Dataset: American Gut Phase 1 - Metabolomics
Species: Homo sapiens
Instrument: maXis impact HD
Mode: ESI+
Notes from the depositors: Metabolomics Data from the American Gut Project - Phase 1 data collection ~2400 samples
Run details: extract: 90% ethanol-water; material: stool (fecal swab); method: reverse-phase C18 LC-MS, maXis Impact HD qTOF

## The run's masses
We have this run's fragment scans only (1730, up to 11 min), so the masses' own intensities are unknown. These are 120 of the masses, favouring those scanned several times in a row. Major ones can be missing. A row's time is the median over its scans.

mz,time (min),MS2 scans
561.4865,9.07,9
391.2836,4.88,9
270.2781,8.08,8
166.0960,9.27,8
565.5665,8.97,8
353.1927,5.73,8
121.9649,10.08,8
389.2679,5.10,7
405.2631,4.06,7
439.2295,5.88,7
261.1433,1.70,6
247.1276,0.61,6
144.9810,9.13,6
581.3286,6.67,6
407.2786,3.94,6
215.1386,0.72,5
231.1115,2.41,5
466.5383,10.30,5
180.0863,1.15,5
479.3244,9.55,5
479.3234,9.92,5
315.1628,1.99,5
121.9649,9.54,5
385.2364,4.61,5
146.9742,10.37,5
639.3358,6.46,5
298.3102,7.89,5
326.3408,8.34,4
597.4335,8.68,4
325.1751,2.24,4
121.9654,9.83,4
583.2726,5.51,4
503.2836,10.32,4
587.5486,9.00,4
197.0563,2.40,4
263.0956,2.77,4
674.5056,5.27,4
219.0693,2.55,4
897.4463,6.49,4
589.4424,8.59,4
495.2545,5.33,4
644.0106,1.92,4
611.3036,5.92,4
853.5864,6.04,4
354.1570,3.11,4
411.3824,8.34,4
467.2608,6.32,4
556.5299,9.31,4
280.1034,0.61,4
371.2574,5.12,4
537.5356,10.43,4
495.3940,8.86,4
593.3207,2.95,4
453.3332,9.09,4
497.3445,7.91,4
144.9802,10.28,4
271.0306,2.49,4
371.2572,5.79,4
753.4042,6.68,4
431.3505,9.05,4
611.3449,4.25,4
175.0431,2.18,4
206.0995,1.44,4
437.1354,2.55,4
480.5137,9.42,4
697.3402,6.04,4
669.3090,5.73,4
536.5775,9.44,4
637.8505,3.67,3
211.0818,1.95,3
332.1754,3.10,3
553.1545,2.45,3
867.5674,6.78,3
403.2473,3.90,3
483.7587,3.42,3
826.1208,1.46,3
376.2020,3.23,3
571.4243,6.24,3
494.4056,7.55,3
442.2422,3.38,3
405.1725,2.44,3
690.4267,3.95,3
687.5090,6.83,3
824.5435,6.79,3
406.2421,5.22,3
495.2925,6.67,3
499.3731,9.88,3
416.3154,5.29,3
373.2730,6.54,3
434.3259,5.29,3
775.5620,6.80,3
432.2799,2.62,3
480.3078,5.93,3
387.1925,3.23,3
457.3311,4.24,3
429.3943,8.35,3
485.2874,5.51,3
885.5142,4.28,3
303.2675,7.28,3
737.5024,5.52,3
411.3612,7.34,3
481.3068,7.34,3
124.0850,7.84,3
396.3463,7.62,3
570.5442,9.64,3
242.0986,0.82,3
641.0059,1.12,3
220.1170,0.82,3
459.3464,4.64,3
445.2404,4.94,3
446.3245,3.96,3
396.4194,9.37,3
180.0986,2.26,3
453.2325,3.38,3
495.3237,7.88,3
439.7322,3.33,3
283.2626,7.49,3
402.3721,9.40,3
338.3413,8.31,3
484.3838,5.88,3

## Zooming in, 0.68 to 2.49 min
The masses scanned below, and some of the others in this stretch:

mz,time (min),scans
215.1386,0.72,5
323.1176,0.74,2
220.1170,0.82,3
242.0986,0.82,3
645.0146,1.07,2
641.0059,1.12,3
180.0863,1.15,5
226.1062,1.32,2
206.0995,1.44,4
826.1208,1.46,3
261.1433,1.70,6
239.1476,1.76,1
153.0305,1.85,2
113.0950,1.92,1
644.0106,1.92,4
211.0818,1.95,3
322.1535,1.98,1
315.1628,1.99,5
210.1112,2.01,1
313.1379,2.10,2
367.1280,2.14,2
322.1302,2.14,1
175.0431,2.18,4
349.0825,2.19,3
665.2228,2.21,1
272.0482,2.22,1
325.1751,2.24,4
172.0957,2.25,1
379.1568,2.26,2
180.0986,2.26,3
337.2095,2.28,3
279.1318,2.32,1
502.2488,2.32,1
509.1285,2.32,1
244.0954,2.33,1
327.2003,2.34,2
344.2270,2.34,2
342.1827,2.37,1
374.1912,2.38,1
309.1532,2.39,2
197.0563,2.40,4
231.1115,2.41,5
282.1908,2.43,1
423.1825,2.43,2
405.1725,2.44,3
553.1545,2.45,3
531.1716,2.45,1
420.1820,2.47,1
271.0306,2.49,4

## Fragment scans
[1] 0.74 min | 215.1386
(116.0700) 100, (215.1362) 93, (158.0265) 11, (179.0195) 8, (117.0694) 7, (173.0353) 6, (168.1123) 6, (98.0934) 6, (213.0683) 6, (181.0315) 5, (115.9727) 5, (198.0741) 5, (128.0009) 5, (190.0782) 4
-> Ion C10H19N2O3+, likely [M+H]+ of C10H18N2O3; structure open.
Candidates for C10H18N2O3 [M+H]+, with the chance of each: 0.16 Valylproline, CC(C)C(N)C(=O)N1CCCC1C(=O)O | 0.84 not listed
Peak assignments: 116.0700 = C5H10NO2+ (C5H9NO lost) | 117.0694 = C9H9+ | 215.1362 = precursor

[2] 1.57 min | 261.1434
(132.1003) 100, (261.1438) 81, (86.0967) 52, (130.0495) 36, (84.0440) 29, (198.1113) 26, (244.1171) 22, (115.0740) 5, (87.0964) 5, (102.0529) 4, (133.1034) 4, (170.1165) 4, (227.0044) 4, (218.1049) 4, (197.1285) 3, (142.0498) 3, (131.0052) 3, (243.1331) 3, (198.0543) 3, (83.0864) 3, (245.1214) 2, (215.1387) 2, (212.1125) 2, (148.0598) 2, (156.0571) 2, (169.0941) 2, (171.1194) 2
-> gamma-Glutamylleucine, C11H20N2O5, [M+H]+, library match (level 2). SMILES CC(C)CC(NC(=O)CCC(N)C(=O)O)C(=O)O A positional isomer or stereoisomer could give the same spectrum. Compound class: Organic acids and derivatives > Carboxylic acids and derivatives.
Peak assignments: 84.0440 = C4H6NO+ | 86.0967 = C5H12N+ | 130.0495 = C5H8NO3+ | 132.1003 = C6H14NO2+ | 142.0498 = C6H8NO3+ | 170.1165 = C9H16NO2+ (C2H5NO3 lost) | 198.1113 = C10H16NO3+ (CH5NO2 lost) | 243.1331 = C11H19N2O4+ (H2O lost) | 244.1171 = C11H18NO5+ (NH3 lost) | 261.1438 = precursor

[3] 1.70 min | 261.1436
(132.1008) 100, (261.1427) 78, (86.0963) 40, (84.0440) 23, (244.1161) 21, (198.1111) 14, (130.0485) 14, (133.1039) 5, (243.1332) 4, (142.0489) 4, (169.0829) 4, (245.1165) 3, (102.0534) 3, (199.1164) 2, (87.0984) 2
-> C11H20N2O5, seen as [M+H]+. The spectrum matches gamma-Glutamylleucine, CC(C)CC(NC(=O)CCC(N)C(=O)O)C(=O)O (MSI level 2). Stereochemistry is not determined. (Carboxylic acids and derivatives).
Peak assignments: 84.0440 = C4H6NO+ | 86.0963 = C5H12N+ | 102.0534 = C4H8NO2+ | 130.0485 = C5H8NO3+ | 132.1008 = C6H14NO2+ | 142.0489 = C6H8NO3+ | 198.1111 = C10H16NO3+ (CH5NO2 lost) | 243.1332 = C11H19N2O4+ (H2O lost) | 244.1161 = C11H18NO5+ (NH3 lost) | 261.1427 = precursor

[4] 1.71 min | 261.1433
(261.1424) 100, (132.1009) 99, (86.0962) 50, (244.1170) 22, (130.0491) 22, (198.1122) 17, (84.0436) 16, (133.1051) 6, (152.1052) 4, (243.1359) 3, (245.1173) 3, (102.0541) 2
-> C11H20N2O5, seen as [M+H]+. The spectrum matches gamma-Glutamylleucine, CC(C)CC(NC(=O)CCC(N)C(=O)O)C(=O)O (MSI level 2). Regioisomers cannot be ruled out by MS2. Class: Organic acids and derivatives / Carboxylic acids and derivatives.
Peak assignments: 84.0436 = C4H6NO+ | 86.0962 = C5H12N+ | 102.0541 = C4H8NO2+ | 130.0491 = C5H8NO3+ | 132.1009 = C6H14NO2+ | 152.1052 = C9H14NO+ | 198.1122 = C10H16NO3+ (CH5NO2 lost) | 244.1170 = C11H18NO5+ (NH3 lost) | 261.1424 = precursor

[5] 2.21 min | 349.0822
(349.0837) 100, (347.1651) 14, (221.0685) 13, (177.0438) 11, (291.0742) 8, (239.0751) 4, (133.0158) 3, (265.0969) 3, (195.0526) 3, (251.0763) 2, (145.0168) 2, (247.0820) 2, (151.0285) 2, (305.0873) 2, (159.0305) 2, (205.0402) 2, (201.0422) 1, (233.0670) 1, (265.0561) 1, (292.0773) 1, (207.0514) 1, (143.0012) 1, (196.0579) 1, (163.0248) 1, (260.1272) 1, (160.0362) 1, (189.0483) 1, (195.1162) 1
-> Likely metal adduct ion.

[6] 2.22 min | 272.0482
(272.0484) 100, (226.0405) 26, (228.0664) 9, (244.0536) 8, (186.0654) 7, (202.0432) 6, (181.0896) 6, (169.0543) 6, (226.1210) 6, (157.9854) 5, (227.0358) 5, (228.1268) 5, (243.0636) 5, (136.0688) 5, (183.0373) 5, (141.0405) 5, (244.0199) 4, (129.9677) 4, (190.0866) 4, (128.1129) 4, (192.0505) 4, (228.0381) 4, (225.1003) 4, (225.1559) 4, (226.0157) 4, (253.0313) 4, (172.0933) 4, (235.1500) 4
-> Best ion formula, uncertain: C13H10N3O2S+.

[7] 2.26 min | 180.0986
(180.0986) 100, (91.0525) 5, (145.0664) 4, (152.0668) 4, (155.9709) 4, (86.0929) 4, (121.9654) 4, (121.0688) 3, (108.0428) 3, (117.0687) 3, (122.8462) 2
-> Ion C8H15NNaO2+, likely [M+Na]+ of C8H15NO2; structure open.

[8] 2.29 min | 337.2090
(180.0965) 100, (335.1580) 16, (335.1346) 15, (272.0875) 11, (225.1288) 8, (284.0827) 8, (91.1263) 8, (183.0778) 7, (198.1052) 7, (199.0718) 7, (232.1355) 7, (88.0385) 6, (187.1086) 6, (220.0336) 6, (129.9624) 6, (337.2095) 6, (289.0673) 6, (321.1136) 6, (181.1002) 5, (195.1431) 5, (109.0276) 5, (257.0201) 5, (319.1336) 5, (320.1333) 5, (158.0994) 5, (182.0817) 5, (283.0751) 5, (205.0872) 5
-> Appears at about the same time as scan 7, and together they fit one molecule, C8H15NO2, as [M+Na]+ there and [2M+Na]+ here. That would make the ion C16H30N2NaO4+.

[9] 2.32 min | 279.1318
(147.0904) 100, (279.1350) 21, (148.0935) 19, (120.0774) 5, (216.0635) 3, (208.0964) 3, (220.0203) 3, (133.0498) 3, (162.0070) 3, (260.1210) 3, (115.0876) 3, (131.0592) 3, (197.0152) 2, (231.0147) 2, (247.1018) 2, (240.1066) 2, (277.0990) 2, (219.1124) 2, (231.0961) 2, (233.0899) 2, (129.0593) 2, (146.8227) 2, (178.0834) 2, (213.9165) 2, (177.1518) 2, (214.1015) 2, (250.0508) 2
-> Likely alpha-ribazole, Cc1cc2ncn(C3OC(CO)C(O)C3O)c2cc1C (C14H18N2O4, [M+H]+). Class: Nucleoside and nucleotide analogues.
Candidates for C14H18N2O4 [M+H]+, with the chance of each: 0.77 alpha-ribazole, Cc1cc2ncn(C3OC(CO)C(O)C3O)c2cc1C | 0.23 not listed
Peak assignments: 147.0904 = C9H11N2+ (*n1cnc2cc(C)c(C)cc21) | 279.1350 = precursor

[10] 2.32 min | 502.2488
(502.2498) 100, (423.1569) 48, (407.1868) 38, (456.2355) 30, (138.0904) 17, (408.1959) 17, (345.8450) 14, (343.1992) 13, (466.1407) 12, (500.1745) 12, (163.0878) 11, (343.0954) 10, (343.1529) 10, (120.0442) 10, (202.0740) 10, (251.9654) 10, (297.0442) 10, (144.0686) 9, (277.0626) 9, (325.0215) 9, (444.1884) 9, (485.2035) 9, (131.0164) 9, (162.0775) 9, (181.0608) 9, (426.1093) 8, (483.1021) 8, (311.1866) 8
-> Candidate ion formulas, none certain: C28H37KN3O3+ 0.37. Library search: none.

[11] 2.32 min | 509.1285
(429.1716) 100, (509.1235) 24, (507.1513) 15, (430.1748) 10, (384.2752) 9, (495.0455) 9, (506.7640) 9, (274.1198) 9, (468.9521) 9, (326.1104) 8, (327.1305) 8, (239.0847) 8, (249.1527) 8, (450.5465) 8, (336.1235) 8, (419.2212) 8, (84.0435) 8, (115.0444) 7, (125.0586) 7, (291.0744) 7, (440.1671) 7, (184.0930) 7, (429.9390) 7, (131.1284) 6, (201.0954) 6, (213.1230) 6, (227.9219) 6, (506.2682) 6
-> Best ion formula, uncertain: C22H30NaO8S2+. A better scan would help confirm this.

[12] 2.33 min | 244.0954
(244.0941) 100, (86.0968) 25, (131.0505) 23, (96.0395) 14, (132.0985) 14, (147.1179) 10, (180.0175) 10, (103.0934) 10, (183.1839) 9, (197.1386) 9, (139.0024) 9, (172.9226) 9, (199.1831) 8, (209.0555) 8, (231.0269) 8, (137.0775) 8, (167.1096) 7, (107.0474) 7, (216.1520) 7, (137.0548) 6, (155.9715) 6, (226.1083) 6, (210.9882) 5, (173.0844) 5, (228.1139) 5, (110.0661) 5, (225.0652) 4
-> Best ion formula, uncertain: C14H14NO3+. A better scan would help confirm this.

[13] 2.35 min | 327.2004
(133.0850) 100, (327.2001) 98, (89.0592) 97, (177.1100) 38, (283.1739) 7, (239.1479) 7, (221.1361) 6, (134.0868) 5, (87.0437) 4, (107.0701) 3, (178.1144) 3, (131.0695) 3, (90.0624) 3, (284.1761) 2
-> The ion is C14H31O8+. Class: Organooxygen compounds.
Peak assignments: 87.0437 = C4H7O2+ | 89.0592 = C4H9O2+ | 133.0850 = C6H13O3+ | 177.1100 = C8H17O4+ | 221.1361 = C10H21O5+ | 239.1479 = C10H23O6+ (C4H8O2 lost) | 283.1739 = C12H27O7+ (C2H4O lost) | 327.2001 = precursor

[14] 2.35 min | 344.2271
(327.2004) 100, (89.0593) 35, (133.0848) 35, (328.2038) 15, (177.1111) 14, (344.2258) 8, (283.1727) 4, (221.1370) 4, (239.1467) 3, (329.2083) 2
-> heptaethylene glycol, OCCOCCOCCOCCOCCOCCOCCO; C14H30O8, [M+NH4]+. No standard was run. Class: Organooxygen compounds.
Candidates for C14H30O8 [M+NH4]+, with the chance of each: 0.97 heptaethylene glycol, OCCOCCOCCOCCOCCOCCOCCO | 0.03 not listed
Peak assignments: 89.0593 = C4H9O2+ (*CCOCCO) | 133.0848 = C6H13O3+ (*CCOCCOCCO) | 177.1111 = C8H17O4+ (*CCOCCOCCOCCO) | 327.2004 = C14H31O8+ (NH3 lost) | 344.2258 = precursor

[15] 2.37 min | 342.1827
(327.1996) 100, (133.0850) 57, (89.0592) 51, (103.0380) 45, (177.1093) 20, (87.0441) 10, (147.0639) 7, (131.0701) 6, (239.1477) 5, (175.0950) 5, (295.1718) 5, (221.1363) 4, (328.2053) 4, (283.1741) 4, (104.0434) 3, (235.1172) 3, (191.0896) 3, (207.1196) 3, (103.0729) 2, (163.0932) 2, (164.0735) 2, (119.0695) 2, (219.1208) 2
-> Probably not a sample metabolite as such: magnesium adduct ion, MgC18H28N3S+.

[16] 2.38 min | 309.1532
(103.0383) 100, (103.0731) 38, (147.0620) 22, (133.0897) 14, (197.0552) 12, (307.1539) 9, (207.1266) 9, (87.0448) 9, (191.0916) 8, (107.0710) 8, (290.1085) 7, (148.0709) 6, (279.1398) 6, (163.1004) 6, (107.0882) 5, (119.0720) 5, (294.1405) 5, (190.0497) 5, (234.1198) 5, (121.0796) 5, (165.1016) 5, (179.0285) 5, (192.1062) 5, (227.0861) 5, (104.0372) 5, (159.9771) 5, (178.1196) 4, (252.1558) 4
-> Best ion formula, uncertain: C13H25O8+. A better scan would help confirm this.
Peak assignments: 103.0383 = C4H7O3+

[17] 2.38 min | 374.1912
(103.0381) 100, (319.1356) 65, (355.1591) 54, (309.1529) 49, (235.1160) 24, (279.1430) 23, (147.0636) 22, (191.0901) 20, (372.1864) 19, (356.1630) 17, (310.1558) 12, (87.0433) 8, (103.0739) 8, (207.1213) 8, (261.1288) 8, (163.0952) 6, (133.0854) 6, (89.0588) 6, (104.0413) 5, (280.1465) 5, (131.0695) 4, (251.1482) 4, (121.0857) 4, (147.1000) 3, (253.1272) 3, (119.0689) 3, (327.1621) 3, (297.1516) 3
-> Small ions: 103.0381 C4H7O3+, 89.0588 C4H9O2+, 87.0433 C4H7O2+. Formula: undetermined. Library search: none.

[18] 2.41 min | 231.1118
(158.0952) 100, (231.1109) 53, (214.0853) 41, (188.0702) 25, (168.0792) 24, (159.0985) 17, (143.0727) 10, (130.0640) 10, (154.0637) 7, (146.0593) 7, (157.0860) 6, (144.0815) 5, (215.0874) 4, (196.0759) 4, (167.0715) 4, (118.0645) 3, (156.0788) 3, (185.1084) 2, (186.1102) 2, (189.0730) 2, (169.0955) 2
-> Putatively Tetrahydroharman-3-carboxylic acid (C13H14N2O2, [M+H]+): C(=O)(O)C1Cc2c([nH]c3ccccc23)C(C)N1 No standard was run, so an isomer is possible. Class: Alkaloids and derivatives / Harmala alkaloids.
Peak assignments: 130.0640 = C9H8N+ indolylmethyl (quinolinium) | 143.0727 = C10H9N+• | 146.0593 = C9H8NO+ (C4H7NO lost) | 154.0637 = C11H8N+ (C2H7NO2 lost) | 158.0952 = C11H12N+ (C2H3NO2 lost) | 168.0792 = C12H10N+ (CH5NO2 lost) | 188.0702 = C11H10NO2+ (C2H5N lost) | 214.0853 = C13H12NO2+ (NH3 lost) | 231.1109 = precursor

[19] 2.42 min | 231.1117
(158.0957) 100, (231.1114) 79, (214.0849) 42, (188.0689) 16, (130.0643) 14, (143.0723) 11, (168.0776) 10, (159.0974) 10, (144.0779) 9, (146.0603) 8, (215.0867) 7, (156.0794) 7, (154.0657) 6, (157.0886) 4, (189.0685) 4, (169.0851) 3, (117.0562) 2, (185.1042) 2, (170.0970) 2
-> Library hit: Tetrahydroharman-3-carboxylic acid; C13H14N2O2; [M+H]+; CC1NC(C(=O)O)Cc2c1[nH]c1ccccc21. Belongs to Harmala alkaloids.
Peak assignments: 130.0643 = C9H8N+ indolylmethyl (quinolinium) | 143.0723 = C10H9N+• | 146.0603 = C9H8NO+ (C4H7NO lost) | 158.0957 = C11H12N+ (C2H3NO2 lost) | 188.0689 = C11H10NO2+ (C2H5N lost) | 214.0849 = C13H12NO2+ (NH3 lost) | 231.1114 = precursor

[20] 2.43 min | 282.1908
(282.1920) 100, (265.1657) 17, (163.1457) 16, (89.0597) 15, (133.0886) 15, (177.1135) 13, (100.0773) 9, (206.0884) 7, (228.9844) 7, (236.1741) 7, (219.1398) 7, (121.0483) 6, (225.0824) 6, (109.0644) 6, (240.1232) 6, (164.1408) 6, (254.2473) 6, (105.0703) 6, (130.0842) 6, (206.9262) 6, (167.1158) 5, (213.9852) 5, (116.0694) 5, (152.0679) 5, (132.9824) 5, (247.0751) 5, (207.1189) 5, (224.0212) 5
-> Small ions: 105.0703 C8H9+, 89.0597 C4H9O2+. Formula: undetermined. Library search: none.

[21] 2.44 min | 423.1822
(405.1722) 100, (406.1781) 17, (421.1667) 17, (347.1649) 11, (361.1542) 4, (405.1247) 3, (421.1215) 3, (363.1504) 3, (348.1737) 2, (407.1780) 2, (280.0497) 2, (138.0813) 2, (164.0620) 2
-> Best ion formula, uncertain: C16H32NaO11+. A better scan would help confirm this.
Peak assignments: 347.1649 = C14H28NaO8+ (C2H4O3 lost) | 405.1722 = C16H30NaO10+ (H2O lost)

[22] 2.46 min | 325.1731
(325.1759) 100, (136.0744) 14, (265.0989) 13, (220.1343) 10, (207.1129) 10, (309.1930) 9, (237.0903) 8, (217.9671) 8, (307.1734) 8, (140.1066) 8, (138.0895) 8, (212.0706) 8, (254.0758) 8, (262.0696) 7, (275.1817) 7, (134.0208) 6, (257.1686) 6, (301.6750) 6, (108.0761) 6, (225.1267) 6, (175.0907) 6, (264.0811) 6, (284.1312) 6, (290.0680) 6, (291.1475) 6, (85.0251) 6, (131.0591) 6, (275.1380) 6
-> Best ion formula, uncertain: C16H25N2O5+. A better scan would help confirm this.

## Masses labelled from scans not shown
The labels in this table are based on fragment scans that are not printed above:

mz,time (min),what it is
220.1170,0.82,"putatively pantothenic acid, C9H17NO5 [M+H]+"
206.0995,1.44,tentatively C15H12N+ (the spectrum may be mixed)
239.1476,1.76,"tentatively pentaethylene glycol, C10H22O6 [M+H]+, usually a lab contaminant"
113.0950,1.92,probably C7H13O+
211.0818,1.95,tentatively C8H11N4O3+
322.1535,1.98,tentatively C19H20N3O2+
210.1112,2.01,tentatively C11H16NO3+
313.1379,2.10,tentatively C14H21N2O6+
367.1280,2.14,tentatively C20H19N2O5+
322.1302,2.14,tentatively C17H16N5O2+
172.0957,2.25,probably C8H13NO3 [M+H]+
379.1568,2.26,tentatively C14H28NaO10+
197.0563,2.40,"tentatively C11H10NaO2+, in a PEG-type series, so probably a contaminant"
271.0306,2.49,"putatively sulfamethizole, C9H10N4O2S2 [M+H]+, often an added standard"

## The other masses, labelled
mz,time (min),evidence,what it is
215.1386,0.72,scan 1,probably C10H18N2O3 [M+H]+
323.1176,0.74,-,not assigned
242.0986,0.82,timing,probably [M+Na]+ of the molecule that gives 220.1170 (putatively pantothenic acid)
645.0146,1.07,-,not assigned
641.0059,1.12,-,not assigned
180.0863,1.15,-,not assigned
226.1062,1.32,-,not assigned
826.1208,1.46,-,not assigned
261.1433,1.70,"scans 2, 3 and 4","putatively gamma-Glutamylleucine or an isomer, C11H20N2O5 [M+H]+"
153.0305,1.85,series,"probably an ethoxylated polymer, in a series 44.026 Da apart in neutral mass"
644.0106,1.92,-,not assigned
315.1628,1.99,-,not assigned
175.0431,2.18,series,"probably an ethoxylated polymer, in a series 44.026 Da apart in neutral mass"
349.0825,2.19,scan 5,probably a metal adduct ion
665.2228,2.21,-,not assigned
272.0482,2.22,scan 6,tentatively C13H10N3O2S+
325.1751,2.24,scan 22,tentatively C16H25N2O5+
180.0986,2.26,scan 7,probably C8H15NO2 [M+Na]+
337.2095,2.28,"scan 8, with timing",probably [2M+Na]+ of the molecule that gives 180.0986 (C8H15NO2)
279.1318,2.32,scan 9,"likely alpha-ribazole, C14H18N2O4 [M+H]+"
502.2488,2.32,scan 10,not assigned
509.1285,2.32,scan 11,tentatively C22H30NaO8S2+
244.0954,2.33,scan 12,tentatively C14H14NO3+
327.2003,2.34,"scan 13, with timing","probably [M+H]+ of the molecule that gives 344.2270 (heptaethylene glycol), usually a lab contaminant"
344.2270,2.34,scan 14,"heptaethylene glycol, C14H30O8 [M+NH4]+, usually a lab contaminant"
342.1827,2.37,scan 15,"probably a magnesium adduct ion, in a PEG-type series, so probably a contaminant"
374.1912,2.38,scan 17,not assigned
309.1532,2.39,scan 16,tentatively C13H25O8+
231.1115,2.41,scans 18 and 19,"putatively Tetrahydroharman-3-carboxylic acid, C13H14N2O2 [M+H]+"
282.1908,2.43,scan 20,not assigned
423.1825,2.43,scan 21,tentatively C16H32NaO11+
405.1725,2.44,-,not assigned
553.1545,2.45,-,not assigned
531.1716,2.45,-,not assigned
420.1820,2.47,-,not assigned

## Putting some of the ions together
- At 0.82 min, 2 masses probably come from one molecule, putatively pantothenic acid (C9H17NO5): 220.1170 [M+H]+ and 242.0986 [M+Na]+.
- At 2.26 min, 2 masses probably come from one molecule, C8H15NO2: 180.0986 [M+Na]+ and 337.2095 [2M+Na]+.
- At 2.34 min, 2 masses probably come from one molecule, heptaethylene glycol (C14H30O8), usually a lab contaminant: 344.2270 [M+NH4]+ and 327.2003 [M+H]+.